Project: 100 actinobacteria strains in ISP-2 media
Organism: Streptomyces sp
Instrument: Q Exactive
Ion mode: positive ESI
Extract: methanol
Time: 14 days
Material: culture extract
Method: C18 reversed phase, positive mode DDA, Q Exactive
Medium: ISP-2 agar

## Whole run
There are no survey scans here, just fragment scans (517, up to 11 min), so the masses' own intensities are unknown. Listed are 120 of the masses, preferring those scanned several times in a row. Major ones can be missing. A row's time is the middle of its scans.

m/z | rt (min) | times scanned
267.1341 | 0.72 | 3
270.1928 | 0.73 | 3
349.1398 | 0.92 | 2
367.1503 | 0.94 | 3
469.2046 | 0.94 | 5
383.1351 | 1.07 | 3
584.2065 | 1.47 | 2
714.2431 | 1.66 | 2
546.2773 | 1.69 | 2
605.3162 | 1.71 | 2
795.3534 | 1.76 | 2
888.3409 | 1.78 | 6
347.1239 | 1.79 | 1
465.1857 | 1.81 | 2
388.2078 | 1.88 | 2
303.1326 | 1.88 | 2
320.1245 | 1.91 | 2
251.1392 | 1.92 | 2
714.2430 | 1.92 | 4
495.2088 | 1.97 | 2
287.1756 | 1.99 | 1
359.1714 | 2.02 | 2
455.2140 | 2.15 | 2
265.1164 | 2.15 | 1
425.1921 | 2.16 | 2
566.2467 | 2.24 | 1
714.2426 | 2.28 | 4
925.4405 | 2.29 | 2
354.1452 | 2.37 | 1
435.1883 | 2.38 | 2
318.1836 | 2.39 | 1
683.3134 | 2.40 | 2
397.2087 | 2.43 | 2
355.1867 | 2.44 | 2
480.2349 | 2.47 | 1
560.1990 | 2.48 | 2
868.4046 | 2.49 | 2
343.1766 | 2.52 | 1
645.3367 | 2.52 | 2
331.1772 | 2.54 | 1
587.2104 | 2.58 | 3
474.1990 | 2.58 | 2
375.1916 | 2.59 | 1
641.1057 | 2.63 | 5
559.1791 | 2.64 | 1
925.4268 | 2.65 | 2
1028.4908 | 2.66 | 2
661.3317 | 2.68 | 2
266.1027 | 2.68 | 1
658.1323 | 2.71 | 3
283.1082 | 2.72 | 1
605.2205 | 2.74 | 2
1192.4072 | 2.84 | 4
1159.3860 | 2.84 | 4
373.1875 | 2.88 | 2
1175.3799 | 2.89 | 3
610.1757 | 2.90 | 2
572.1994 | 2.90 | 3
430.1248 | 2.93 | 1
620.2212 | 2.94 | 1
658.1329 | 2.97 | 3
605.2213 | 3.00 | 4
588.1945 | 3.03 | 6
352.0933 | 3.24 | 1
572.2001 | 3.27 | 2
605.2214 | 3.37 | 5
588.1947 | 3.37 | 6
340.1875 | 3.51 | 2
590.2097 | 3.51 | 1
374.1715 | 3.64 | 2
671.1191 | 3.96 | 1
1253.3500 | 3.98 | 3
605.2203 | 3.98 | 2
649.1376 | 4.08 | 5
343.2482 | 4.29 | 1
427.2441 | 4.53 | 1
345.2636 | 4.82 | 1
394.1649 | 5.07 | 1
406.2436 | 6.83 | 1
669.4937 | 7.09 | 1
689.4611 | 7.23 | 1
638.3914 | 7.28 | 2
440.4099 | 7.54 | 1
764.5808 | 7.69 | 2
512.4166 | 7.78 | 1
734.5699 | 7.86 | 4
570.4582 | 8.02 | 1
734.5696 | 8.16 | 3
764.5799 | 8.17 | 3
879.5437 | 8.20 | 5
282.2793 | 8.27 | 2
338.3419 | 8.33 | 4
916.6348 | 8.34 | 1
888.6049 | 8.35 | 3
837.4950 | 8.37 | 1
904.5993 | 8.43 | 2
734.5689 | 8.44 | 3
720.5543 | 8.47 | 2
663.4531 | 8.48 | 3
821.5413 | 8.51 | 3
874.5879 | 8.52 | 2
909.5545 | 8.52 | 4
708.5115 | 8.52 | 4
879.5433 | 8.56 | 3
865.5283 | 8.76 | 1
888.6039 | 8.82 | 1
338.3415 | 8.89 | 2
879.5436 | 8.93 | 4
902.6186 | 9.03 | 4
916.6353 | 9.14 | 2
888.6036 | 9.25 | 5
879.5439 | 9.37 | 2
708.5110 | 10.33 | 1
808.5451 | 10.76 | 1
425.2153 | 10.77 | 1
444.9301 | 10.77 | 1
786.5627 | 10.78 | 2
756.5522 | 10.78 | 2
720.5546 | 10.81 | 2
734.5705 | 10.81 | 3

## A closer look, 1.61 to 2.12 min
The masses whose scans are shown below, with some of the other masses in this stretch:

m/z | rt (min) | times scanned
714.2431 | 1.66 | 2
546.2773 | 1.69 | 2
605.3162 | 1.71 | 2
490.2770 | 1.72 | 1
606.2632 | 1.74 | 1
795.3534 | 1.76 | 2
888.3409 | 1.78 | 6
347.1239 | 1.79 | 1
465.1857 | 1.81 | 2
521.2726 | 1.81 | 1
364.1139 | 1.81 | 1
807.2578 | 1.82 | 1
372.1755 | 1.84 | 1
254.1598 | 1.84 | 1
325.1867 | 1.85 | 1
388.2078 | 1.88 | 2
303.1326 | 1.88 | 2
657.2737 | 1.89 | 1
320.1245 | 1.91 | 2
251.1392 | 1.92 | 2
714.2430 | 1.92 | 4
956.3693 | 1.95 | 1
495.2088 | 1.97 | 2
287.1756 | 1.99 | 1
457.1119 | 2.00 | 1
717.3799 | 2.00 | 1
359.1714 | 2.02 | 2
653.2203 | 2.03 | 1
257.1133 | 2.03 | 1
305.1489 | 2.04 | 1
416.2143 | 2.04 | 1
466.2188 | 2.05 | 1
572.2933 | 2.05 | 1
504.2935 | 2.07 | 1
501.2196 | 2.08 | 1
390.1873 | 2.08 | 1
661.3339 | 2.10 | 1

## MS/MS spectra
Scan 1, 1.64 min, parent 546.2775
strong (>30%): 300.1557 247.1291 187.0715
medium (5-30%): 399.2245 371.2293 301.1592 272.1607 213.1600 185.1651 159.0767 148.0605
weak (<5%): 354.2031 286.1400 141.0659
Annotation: Likely formula C23H39N5O10 ([M+H]+, ion C23H40N5O10+). Estimated probability 0.98.
Peak assignments: 300.1557 = C13H22N3O5+; 272.1607 = C12H22N3O4+; 247.1291 = C10H19N2O5+; 213.1600 = C11H21N2O2+; 187.0715 = C7H11N2O4+; 185.1651 = C10H21N2O+; 159.0767 = C6H11N2O3+; 148.0605 = C5H10NO4+

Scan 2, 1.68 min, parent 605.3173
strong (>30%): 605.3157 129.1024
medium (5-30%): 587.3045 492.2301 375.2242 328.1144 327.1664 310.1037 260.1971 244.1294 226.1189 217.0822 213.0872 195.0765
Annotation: Likely formula C25H44N6O11 ([M+H]+, ion C25H45N6O11+). Estimated probability 0.93.
Peak assignments: 605.3157 = precursor; 587.3045 = C25H43N6O10+ loss of H2O; 492.2301 = C19H34N5O10+ loss of C6H11NO; 375.2242 = C16H31N4O6+; 328.1144 = C13H18N3O7+; 310.1037 = C13H16N3O6+; 260.1971 = C12H26N3O3+; 244.1294 = C10H18N3O4+; 226.1189 = C10H16N3O3+; 195.0765 = C9H11N2O3+; 129.1024 = C6H13N2O+

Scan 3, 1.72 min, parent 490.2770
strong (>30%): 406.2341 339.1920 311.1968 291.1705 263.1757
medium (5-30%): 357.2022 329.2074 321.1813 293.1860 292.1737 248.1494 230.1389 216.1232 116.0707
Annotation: Small ions: 116.0707 C5H10NO2+.

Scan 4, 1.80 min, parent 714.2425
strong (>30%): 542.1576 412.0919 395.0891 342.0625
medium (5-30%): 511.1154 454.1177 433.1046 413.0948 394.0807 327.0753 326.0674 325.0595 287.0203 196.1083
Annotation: Tentative formulas, best first: C28H44NO20+, score 0.16.

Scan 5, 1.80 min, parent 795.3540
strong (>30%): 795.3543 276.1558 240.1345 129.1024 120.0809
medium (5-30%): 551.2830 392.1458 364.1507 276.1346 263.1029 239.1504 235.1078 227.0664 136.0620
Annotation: Likely formula C34H50N8O14 ([M+H]+, ion C34H51N8O14+). Estimated probability 0.96.
Peak assignments: 795.3543 = precursor; 276.1346 = C14H18N3O3+; 240.1345 = C11H18N3O3+; 239.1504 = C11H19N4O2+; 235.1078 = C12H15N2O3+; 136.0620 = C5H6N5+; 129.1024 = C6H13N2O+; 120.0809 = C8H10N+

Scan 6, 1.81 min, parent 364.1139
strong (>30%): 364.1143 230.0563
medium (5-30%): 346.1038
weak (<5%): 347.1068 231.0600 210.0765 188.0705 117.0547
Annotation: [M+H]+ of C16H17N3O7, probably 7,8-Didemethyl-8-hydroxy-5-deazariboflavin, O=c1nc2n(CC(O)C(O)C(O)CO)c3cc(O)ccc3cc-2c(=O)[nH]1. Estimated probability 0.81.
Peak assignments: 364.1143 = precursor; 346.1038 = C16H16N3O6+ loss of H2O; 230.0563 = C11H8N3O3+ loss of C5H10O4
Ranked candidates for C16H17N3O7 [M+H]+: 7,8-Didemethyl-8-hydroxy-5-deazariboflavin, O=c1nc2n(CC(O)C(O)C(O)CO)c3cc(O)ccc3cc-2c(=O)[nH]1, p=0.81; not listed, p=0.19

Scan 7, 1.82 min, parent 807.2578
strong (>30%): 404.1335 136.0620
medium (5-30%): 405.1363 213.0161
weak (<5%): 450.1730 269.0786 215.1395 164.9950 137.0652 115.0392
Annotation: Tentative composition C28H45N10O14P2+. Estimated probability 0.85. Likely class: Purine nucleotides.
Peak assignments: 136.0620 = C5H6N5+

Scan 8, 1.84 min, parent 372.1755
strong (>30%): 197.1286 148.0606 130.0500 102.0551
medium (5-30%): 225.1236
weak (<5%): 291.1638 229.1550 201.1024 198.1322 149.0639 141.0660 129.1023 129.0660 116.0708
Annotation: Likely formula C16H25N3O7 ([M+H]+, ion C16H26N3O7+). Estimated probability 0.90.
Peak assignments: 225.1236 = C11H17N2O3+ loss of C5H9NO4; 201.1024 = C12H13N2O+; 197.1286 = C10H17N2O2+ loss of C6H9NO5; 148.0606 = C5H10NO4+; 141.0660 = C6H9N2O2+; 130.0500 = C5H8NO3+; 129.0660 = C5H9N2O2+; 102.0551 = C4H8NO2+
Ranked candidates for C16H25N3O7 [M+H]+: CC(C)CC(NC(=O)C1CCC(=O)N1)C(=O)NC(CCC(=O)O)C(=O)O (in silico), p=0.11; CCC(C)C(NC(=O)C1CCC(=O)N1)C(=O)NC(CCC(=O)O)C(=O)O (in silico), p=0.03; not listed, p=0.86

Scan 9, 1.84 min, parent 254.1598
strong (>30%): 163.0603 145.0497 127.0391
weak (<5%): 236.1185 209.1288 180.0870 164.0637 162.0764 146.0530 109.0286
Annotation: Tentative composition C10H24NO6+. Much of the strong signal is not assigned to this ion.

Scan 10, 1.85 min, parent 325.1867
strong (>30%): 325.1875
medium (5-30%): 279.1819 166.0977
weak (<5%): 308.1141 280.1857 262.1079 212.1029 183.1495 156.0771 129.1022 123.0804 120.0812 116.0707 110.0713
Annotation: Likely formula C15H24N4O4 ([M+H]+, ion C15H25N4O4+). Estimated probability 0.83. Likely class: Carboxylic acids and derivatives.
Peak assignments: 325.1875 = precursor; 279.1819 = C14H23N4O2+ loss of CH2O2; 212.1029 = C9H14N3O3+ loss of C6H11NO; 183.1495 = C10H19N2O+ loss of C5H6N2O3; 166.0977 = C8H12N3O+ loss of C7H13NO3; 156.0771 = C6H10N3O2+ loss of C9H15NO2; 129.1022 = C6H13N2O+ loss of C9H12N2O3; 123.0804 = C8H11O+; 120.0812 = C8H10N+; 116.0707 = C5H10NO2+; 110.0713 = C5H8N3+

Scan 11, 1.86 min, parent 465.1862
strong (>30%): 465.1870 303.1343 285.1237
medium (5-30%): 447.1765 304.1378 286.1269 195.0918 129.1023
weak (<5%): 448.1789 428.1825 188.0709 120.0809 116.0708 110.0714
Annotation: Likely formula C22H28N2O9 ([M+H]+, ion C22H29N2O9+). Estimated probability 0.97. Likely class: Harmala alkaloids.
Peak assignments: 465.1870 = precursor; 447.1765 = C22H27N2O8+ loss of H2O; 303.1343 = C16H19N2O4+ loss of C6H10O5; 285.1237 = C16H17N2O3+ loss of C6H12O6; 195.0918 = C13H11N2+; 129.1023 = C6H13N2O+

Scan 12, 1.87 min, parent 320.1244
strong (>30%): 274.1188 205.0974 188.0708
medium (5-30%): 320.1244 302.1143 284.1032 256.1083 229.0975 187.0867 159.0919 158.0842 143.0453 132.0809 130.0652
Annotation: [M+H]+ of C15H17N3O5; a weak lead is NC(CC(=O)NC(Cc1c[nH]c2ccccc12)C(=O)O)C(=O)O or something close to it. Estimated probability 0.52. Likely class: Carboxylic acids and derivatives.
Peak assignments: 320.1244 = precursor; 302.1143 = C15H16N3O4+ loss of H2O; 284.1032 = C15H14N3O3+ loss of 2 H2O; 274.1188 = C14H16N3O3+ loss of CH2O2; 256.1083 = C14H14N3O2+ loss of CH2O2 + H2O; 229.0975 = C13H13N2O2+ loss of C2H5NO3; 205.0974 = C11H13N2O2+ loss of C4H5NO3; 188.0708 = C11H10NO2+ loss of C4H8N2O3; 187.0867 = C11H11N2O+ loss of C4H7NO4; 159.0919 = C10H11N2+ loss of C5H7NO5; 143.0453 = C5H7N2O3+ loss of C10H11NO2; 132.0809 = C9H10N+ loss of C6H8N2O5; 130.0652 = C9H8N+ loss of C6H10N2O5
Ranked candidates for C15H17N3O5 [M+H]+: NC(CC(=O)NC(Cc1c[nH]c2ccccc12)C(=O)O)C(=O)O, p=0.40; aspartyltryptophan, NC(CC(=O)O)C(=O)NC(Cc1c[nH]c2ccccc12)C(=O)O, p=0.21; not listed, p=0.39

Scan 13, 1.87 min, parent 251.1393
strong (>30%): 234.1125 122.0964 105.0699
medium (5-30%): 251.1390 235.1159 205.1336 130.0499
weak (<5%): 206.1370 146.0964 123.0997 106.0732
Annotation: Likely formula C13H18N2O3 ([M+H]+, ion C13H19N2O3+). Estimated probability 0.98. Likely class: Carboxylic acids and derivatives.
Peak assignments: 251.1390 = precursor; 234.1125 = C13H16NO3+ loss of NH3; 205.1336 = C12H17N2O+ loss of CH2O2; 130.0499 = C5H8NO3+ loss of C8H11N; 122.0964 = C8H12N+ loss of C5H7NO3; 105.0699 = C8H9+ loss of C5H10N2O3
Ranked candidates for C13H18N2O3 [M+H]+: 2-amino-5-oxo-5-(2-phenylethylamino)pentanoic acid, NC(CCC(=O)NCCc1ccccc1)C(=O)O (in silico), p=0.23; not listed, p=0.77

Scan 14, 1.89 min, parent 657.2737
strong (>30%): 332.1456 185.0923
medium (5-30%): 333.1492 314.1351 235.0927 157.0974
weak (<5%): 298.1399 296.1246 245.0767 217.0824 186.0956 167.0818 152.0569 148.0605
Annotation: The ion is C27H41N6O13+. Estimated probability 0.96. Likely class: Peptidomimetics.
Peak assignments: 332.1456 = C13H22N3O7+; 314.1351 = C13H20N3O6+; 185.0923 = C8H13N2O3+; 167.0818 = C8H11N2O2+; 157.0974 = C7H13N2O2+

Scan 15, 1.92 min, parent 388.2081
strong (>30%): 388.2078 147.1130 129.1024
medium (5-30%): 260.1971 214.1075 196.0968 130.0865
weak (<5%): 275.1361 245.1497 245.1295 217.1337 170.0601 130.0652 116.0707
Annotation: Likely formula C17H29N3O7 ([M+H]+, ion C17H30N3O7+). Estimated probability 0.92.
Peak assignments: 388.2078 = precursor; 260.1971 = C12H26N3O3+ loss of C5H4O4; 245.1497 = C11H21N2O4+ loss of C6H9NO3; 245.1295 = C14H17N2O2+; 214.1075 = C10H16NO4+ loss of C7H14N2O3; 196.0968 = C10H14NO3+ loss of C7H16N2O4; 170.0601 = C11H8NO+; 147.1130 = C6H15N2O2+; 130.0865 = C6H12NO2+; 130.0652 = C9H8N+; 129.1024 = C6H13N2O+; 116.0707 = C5H10NO2+

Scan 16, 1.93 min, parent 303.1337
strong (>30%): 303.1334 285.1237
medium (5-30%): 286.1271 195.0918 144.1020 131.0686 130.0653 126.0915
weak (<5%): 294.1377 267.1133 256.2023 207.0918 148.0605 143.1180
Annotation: The ion is C16H19N2O4+. Estimated probability 0.99.
Peak assignments: 303.1334 = precursor; 285.1237 = C16H17N2O3+ loss of H2O; 195.0918 = C13H11N2+ loss of C3H8O4; 144.1020 = C7H14NO2+ loss of C9H5NO2; 130.0653 = C9H8N+ loss of C7H11NO4; 126.0915 = C7H12NO+ loss of C9H7NO3
Ranked candidates for C16H18N2O4 [M+H]+: Aspergillspin B, OCC(O)C(O)CC(O)c1nccc2c1[nH]c1ccccc12, p=0.39; not listed, p=0.61

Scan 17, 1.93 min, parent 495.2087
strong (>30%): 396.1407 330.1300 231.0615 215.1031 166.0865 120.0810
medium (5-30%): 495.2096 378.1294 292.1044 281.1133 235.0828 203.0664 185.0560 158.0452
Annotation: Likely formula C22H30N4O9 ([M+H]+, ion C22H31N4O9+). Estimated probability 0.99.
Peak assignments: 495.2096 = precursor; 396.1407 = C17H22N3O8+ loss of C5H9NO; 378.1294 = C17H20N3O7+ loss of C5H11NO2; 330.1300 = C13H20N3O7+ loss of C9H11NO2; 292.1044 = C14H16N2O5+•; 281.1133 = C13H17N2O5+; 235.0828 = C10H11N4O3+; 231.0615 = C8H11N2O6+; 215.1031 = C9H15N2O4+; 203.0664 = C7H11N2O5+; 185.0560 = C7H9N2O4+; 166.0865 = C9H12NO2+; 158.0452 = C6H8NO4+; 120.0810 = C8H10N+
Ranked candidates for C22H30N4O9 [M+H]+: CC(C)C(N)C(=O)NC(CC(=O)O)C(=O)NC(CC(=O)O)C(=O)NC(Cc1ccccc1)C(=O)O (in silico), p=0.16; not listed, p=0.84

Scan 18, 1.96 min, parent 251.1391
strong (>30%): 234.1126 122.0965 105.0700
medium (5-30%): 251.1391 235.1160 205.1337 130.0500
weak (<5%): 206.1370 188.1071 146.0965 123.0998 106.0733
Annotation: Likely formula C13H18N2O3 ([M+H]+, ion C13H19N2O3+). Estimated probability 0.98. Likely class: Carboxylic acids and derivatives.
Peak assignments: 251.1391 = precursor; 234.1126 = C13H16NO3+ loss of NH3; 205.1337 = C12H17N2O+ loss of CH2O2; 130.0500 = C5H8NO3+ loss of C8H11N; 122.0965 = C8H12N+ loss of C5H7NO3; 105.0700 = C8H9+ loss of C5H10N2O3
Ranked candidates for C13H18N2O3 [M+H]+: 2-amino-5-oxo-5-(2-phenylethylamino)pentanoic acid, NC(CCC(=O)NCCc1ccccc1)C(=O)O (in silico), p=0.23; not listed, p=0.77

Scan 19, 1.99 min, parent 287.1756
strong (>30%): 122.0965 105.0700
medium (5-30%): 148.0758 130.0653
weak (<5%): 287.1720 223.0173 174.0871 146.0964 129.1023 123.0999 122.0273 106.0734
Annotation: The ion is C17H23N2O2+. Estimated probability 0.99.
Peak assignments: 287.1720 = precursor; 148.0758 = C9H10NO+ loss of C8H13NO; 130.0653 = C9H8N+ loss of C8H15NO2; 122.0965 = C8H12N+ loss of C9H11NO2; 105.0700 = C8H9+ loss of C9H14N2O2

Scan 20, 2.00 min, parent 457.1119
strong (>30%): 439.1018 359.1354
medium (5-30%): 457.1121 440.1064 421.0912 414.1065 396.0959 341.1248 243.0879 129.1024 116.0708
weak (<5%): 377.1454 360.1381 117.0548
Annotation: Tentative: flavin mononucleotide (C17H21N4O9P, [M+H]+), Cc1cc2nc3c(O)nc(=O)nc-3n(CC(O)C(O)C(O)COP(=O)(O)O)c2cc1C, or a close isomer. (Flavin nucleotides).
Peak assignments: 457.1121 = precursor; 439.1018 = C17H20N4O8P+ loss of H2O; 421.0912 = C17H18N4O7P+ loss of 2 H2O; 396.0959 = C16H19N3O7P+ loss of CH3NO2; 359.1354 = C17H19N4O5+ loss of H3PO4; 243.0879 = C12H11N4O2+

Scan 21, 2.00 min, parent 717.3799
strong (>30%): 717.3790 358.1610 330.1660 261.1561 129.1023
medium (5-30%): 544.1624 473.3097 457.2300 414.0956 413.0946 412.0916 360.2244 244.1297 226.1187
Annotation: Likely formula C30H52N8O12 ([M+H]+, ion C30H53N8O12+). Estimated probability 0.78.
Peak assignments: 717.3790 = precursor; 414.0956 = C10H18N6O12+•; 413.0946 = C15H17N4O10+; 412.0916 = C9H16N8O11+•; 360.2244 = C15H30N5O5+; 226.1187 = C10H16N3O3+; 129.1023 = C6H13N2O+

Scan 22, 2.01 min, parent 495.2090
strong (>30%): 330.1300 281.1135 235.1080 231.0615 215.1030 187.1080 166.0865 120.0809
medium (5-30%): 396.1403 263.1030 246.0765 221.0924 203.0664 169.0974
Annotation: Likely formula C22H30N4O9 ([M+H]+, ion C22H31N4O9+). Estimated probability 1.00. Likely class: Polypeptides.
Peak assignments: 396.1403 = C17H22N3O8+ loss of C5H9NO; 330.1300 = C13H20N3O7+ loss of C9H11NO2; 281.1135 = C13H17N2O5+; 263.1030 = C13H15N2O4+; 246.0765 = C13H12NO4+; 235.1080 = C12H15N2O3+; 231.0615 = C8H11N2O6+; 221.0924 = C11H13N2O3+; 215.1030 = C9H15N2O4+; 203.0664 = C7H11N2O5+; 187.1080 = C8H15N2O3+; 169.0974 = C8H13N2O2+; 166.0865 = C9H12NO2+; 120.0809 = C8H10N+
Ranked candidates for C22H30N4O9 [M+H]+: CC(C)C(N)C(=O)NC(CC(=O)O)C(=O)NC(CC(=O)O)C(=O)NC(Cc1ccccc1)C(=O)O (in silico), p=0.16; not listed, p=0.84

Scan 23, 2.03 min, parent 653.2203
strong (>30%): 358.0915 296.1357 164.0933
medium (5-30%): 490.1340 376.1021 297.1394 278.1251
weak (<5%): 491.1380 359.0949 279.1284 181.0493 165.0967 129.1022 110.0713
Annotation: [M+H]+ of C24H33N10O10P; a weak lead is CN(C)c1ncnc2c1ncn2C1OC(COP(=O)(O)OCC2OC(n3cnc4c(N(C)C)ncnc43)C(O)C2O)C(O)C1O or something close to it. Estimated probability 0.50. Likely class: Purine nucleotides.
Peak assignments: 164.0933 = C7H10N5+
Ranked candidates for C24H33N10O10P [M+H]+: CN(C)c1ncnc2c1ncn2C1OC(COP(=O)(O)OCC2OC(n3cnc4c(N(C)C)ncnc43)C(O)C2O)C(O)C1O, p=0.35; CN(C)c1ncnc2c1ncn2C1OC(COP(=O)(O)OC2C(CO)OC(n3cnc4c(N(C)C)ncnc43)C2O)C(O)C1O (in silico), p=0.05; CN(C)c1ncnc2c1ncn2C1OC(COP(=O)(O)OC2C(O)C(CO)OC2n2cnc3c(N(C)C)ncnc32)C(O)C1O (in silico), p=0.05; not listed, p=0.55

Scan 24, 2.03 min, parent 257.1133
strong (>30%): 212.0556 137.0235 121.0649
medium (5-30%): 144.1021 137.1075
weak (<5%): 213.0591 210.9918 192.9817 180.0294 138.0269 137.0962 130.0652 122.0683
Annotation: Tentative composition C11H17N2O5+. Estimated probability 0.83.
Peak assignments: 212.0556 = C9H10NO5+ loss of C2H7N; 144.1021 = C7H14NO2+ loss of C4H3NO3; 137.1075 = C8H13N2+ loss of C3H4O5; 137.0235 = C7H5O3+ loss of C4H12N2O2; 121.0649 = C8H9O+ loss of C3H8N2O4

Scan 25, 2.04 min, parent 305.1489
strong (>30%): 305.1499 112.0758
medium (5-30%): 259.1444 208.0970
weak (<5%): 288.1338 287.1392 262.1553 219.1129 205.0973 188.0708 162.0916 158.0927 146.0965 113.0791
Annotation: Likely formula C16H20N2O4 ([M+H]+, ion C16H21N2O4+). Estimated probability 0.97. Likely class: Carboxylic acids and derivatives.
Peak assignments: 305.1499 = precursor; 287.1392 = C16H19N2O3+ loss of H2O; 259.1444 = C15H19N2O2+ loss of CH2O2; 208.0970 = C11H14NO3+ loss of C5H7NO; 112.0758 = C6H10NO+ loss of C10H11NO3
Ranked candidates for C16H20N2O4 [M+H]+: CC(=O)N1CCCC1C(=O)NC(Cc1ccccc1)C(=O)O, p=0.23; CC(=O)NC(Cc1ccccc1)C(=O)N1CCCC1C(=O)O, p=0.04; not listed, p=0.73

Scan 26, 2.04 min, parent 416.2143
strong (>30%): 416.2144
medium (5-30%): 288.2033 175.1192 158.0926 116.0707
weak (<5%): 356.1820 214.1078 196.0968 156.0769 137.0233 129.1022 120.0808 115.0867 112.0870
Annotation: Likely formula C17H29N5O7 ([M+H]+, ion C17H30N5O7+). Estimated probability 0.92.
Peak assignments: 416.2144 = precursor; 356.1820 = C16H26N3O6+ loss of CH4N2O; 288.2033 = C12H26N5O3+ loss of C5H4O4; 196.0968 = C10H14NO3+; 175.1192 = C6H15N4O2+; 158.0926 = C6H12N3O2+; 156.0769 = C6H10N3O2+; 137.0233 = C7H5O3+; 129.1022 = C6H13N2O+; 120.0808 = C8H10N+; 116.0707 = C5H10NO2+; 115.0867 = C5H11N2O+; 112.0870 = C5H10N3+

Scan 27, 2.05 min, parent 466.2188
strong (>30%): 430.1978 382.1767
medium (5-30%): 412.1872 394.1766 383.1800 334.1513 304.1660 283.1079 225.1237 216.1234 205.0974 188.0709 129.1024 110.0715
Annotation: Likely formula C22H31N3O8 ([M+H]+, ion C22H32N3O8+). Estimated probability 0.80.
Peak assignments: 430.1978 = C22H28N3O6+ loss of 2 H2O; 412.1872 = C22H26N3O5+ loss of 3 H2O; 394.1766 = C22H24N3O4+; 382.1767 = C21H24N3O4+; 334.1513 = C14H24NO8+ loss of C8H8N2; 304.1660 = C16H22N3O3+ loss of C6H10O5; 225.1237 = C11H17N2O3+; 216.1234 = C10H18NO4+; 205.0974 = C11H13N2O2+; 188.0709 = C11H10NO2+; 129.1024 = C6H13N2O+; 110.0715 = C5H8N3+

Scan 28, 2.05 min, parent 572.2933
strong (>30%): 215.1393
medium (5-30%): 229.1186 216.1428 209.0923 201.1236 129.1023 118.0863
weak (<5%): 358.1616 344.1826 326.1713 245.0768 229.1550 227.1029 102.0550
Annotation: Likely formula C25H41N5O10 ([M+H]+, ion C25H42N5O10+). Estimated probability 0.89.
Peak assignments: 245.0768 = C9H13N2O6+; 229.1186 = C10H17N2O4+; 215.1393 = C10H19N2O3+; 209.0923 = C10H13N2O3+; 201.1236 = C9H17N2O3+; 129.1023 = C6H13N2O+; 118.0863 = C5H12NO2+

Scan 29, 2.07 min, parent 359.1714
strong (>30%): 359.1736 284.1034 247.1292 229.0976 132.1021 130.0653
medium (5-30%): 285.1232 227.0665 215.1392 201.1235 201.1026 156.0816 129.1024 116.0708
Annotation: Tentative composition C18H23N4O4+. Estimated probability 0.58.
Peak assignments: 359.1736 = precursor; 285.1232 = C16H17N2O3+ loss of C2H6N2O; 284.1034 = C15H14N3O3+ loss of C3H9NO; 229.0976 = C13H13N2O2+ loss of C5H10N2O2; 215.1392 = C10H19N2O3+ loss of C8H4N2O; 201.1235 = C9H17N2O3+ loss of C9H6N2O; 201.1026 = C12H13N2O+ loss of C6H10N2O3; 156.0816 = C11H10N+; 132.1021 = C6H14NO2+; 130.0653 = C9H8N+; 129.1024 = C6H13N2O+; 116.0708 = C5H10NO2+

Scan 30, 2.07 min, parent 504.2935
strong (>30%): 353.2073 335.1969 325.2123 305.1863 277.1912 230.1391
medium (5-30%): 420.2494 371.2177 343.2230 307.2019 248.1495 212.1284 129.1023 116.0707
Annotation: Likely formula C23H41N3O9 ([M+H]+, ion C23H42N3O9+). Estimated probability 0.78.
Peak assignments: 420.2494 = C22H34N3O5+; 371.2177 = C18H31N2O6+ loss of C5H11NO3; 353.2073 = C18H29N2O5+ loss of C5H13NO4; 343.2230 = C17H31N2O5+ loss of C6H11NO4; 325.2123 = C17H29N2O4+ loss of C6H13NO5; 307.2019 = C17H27N2O3+ loss of C6H15NO6; 277.1912 = C16H25N2O2+; 248.1495 = C11H22NO5+; 230.1391 = C11H20NO4+; 212.1284 = C11H18NO3+; 129.1023 = C6H13N2O+; 116.0707 = C5H10NO2+
Ranked candidates for C23H41N3O9 [M+H]+: CC(C)CC(NCC(=O)C(O)C(O)C(O)CO)C(=O)NC(CC(C)C)C(=O)N1CCCC1C(=O)O (in silico), p=0.12; not listed, p=0.88

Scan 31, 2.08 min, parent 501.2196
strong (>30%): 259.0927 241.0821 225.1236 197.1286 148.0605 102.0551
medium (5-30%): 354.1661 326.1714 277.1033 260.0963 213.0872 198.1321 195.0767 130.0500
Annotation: Likely formula C21H32N4O10 ([M+H]+, ion C21H33N4O10+). Estimated probability 0.89. Likely class: Polypeptides.
Peak assignments: 354.1661 = C16H24N3O6+ loss of C5H9NO4; 326.1714 = C15H24N3O5+ loss of C6H9NO5; 277.1033 = C10H17N2O7+; 259.0927 = C10H15N2O6+; 241.0821 = C10H13N2O5+; 225.1236 = C11H17N2O3+; 213.0872 = C9H13N2O4+; 197.1286 = C10H17N2O2+; 195.0767 = C9H11N2O3+; 148.0605 = C5H10NO4+; 130.0500 = C5H8NO3+; 102.0551 = C4H8NO2+
Ranked candidates for C21H32N4O10 [M+H]+: CC(C)CC(NC(=O)C1CCC(=O)N1)C(=O)NC(CCC(=O)O)C(=O)NC(CCC(=O)O)C(=O)O (in silico), p=0.08; CCC(C)C(NC(=O)C1CCC(=O)N1)C(=O)NC(CCC(=O)O)C(=O)NC(CCC(=O)O)C(=O)O (in silico), p=0.07; not listed, p=0.85

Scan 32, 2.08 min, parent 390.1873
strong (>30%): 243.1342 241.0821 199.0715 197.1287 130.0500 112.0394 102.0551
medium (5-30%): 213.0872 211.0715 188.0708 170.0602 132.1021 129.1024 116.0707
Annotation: Likely formula C16H27N3O8 ([M+H]+, ion C16H28N3O8+). Estimated probability 0.98.
Peak assignments: 243.1342 = C11H19N2O4+ loss of C5H9NO4; 241.0821 = C10H13N2O5+ loss of C6H15NO3; 213.0872 = C9H13N2O4+ loss of C7H15NO4; 211.0715 = C9H11N2O4+ loss of C7H17NO4; 199.0715 = C8H11N2O4+ loss of C8H17NO4; 197.1287 = C10H17N2O2+ loss of C6H11NO6; 188.0708 = C11H10NO2+; 170.0602 = C11H8NO+; 132.1021 = C6H14NO2+; 130.0500 = C5H8NO3+; 129.1024 = C6H13N2O+; 116.0707 = C5H10NO2+; 112.0394 = C5H6NO2+; 102.0551 = C4H8NO2+

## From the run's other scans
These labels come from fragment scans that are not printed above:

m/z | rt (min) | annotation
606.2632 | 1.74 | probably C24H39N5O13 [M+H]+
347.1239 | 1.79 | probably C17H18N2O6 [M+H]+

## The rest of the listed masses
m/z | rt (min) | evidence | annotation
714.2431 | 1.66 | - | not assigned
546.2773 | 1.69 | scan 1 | probably C23H39N5O10 [M+H]+
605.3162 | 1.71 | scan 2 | probably C25H44N6O11 [M+H]+
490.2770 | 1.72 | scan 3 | not assigned
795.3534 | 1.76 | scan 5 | probably C34H50N8O14 [M+H]+
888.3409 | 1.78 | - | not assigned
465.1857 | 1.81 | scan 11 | probably C22H28N2O9 [M+H]+
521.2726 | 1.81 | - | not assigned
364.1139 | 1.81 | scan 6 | likely 7,8-Didemethyl-8-hydroxy-5-deazariboflavin, C16H17N3O7 [M+H]+
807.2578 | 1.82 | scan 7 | tentatively C28H45N10O14P2+
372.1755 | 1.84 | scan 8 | probably C16H25N3O7 [M+H]+
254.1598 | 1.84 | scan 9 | tentatively C10H24NO6+ (the spectrum may be mixed)
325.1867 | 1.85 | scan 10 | probably C15H24N4O4 [M+H]+
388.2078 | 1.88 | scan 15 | probably C17H29N3O7 [M+H]+
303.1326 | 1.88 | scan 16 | C16H19N2O4+
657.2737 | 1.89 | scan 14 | C27H41N6O13+
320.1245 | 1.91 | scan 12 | tentatively NC(CC(=O)NC(Cc1c[nH]c2ccccc12)C(=O)O)C(=O)O or an isomer, C15H17N3O5 [M+H]+
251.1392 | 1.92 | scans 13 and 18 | probably C13H18N2O3 [M+H]+
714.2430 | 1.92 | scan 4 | not assigned
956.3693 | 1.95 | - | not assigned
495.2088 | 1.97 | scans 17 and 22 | probably C22H30N4O9 [M+H]+
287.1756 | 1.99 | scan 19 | C17H23N2O2+
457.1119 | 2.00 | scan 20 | tentatively flavin mononucleotide or an isomer, C17H21N4O9P [M+H]+
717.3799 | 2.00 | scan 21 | probably C30H52N8O12 [M+H]+
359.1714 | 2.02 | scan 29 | tentatively C18H23N4O4+
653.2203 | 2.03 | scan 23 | tentatively CN(C)c1ncnc2c1ncn2C1OC(COP(=O)(O)OCC2OC(n3cnc4c(N(C)C)ncnc43)C(O)C2O)C(O)C1O or an isomer, C24H33N10O10P [M+H]+
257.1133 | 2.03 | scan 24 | tentatively C11H17N2O5+
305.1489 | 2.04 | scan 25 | probably C16H20N2O4 [M+H]+
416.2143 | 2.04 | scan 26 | probably C17H29N5O7 [M+H]+
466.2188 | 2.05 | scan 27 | probably C22H31N3O8 [M+H]+
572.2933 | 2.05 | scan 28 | probably C25H41N5O10 [M+H]+
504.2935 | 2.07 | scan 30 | probably C23H41N3O9 [M+H]+
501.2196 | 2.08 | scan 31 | probably C21H32N4O10 [M+H]+
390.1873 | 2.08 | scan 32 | probably C16H27N3O8 [M+H]+
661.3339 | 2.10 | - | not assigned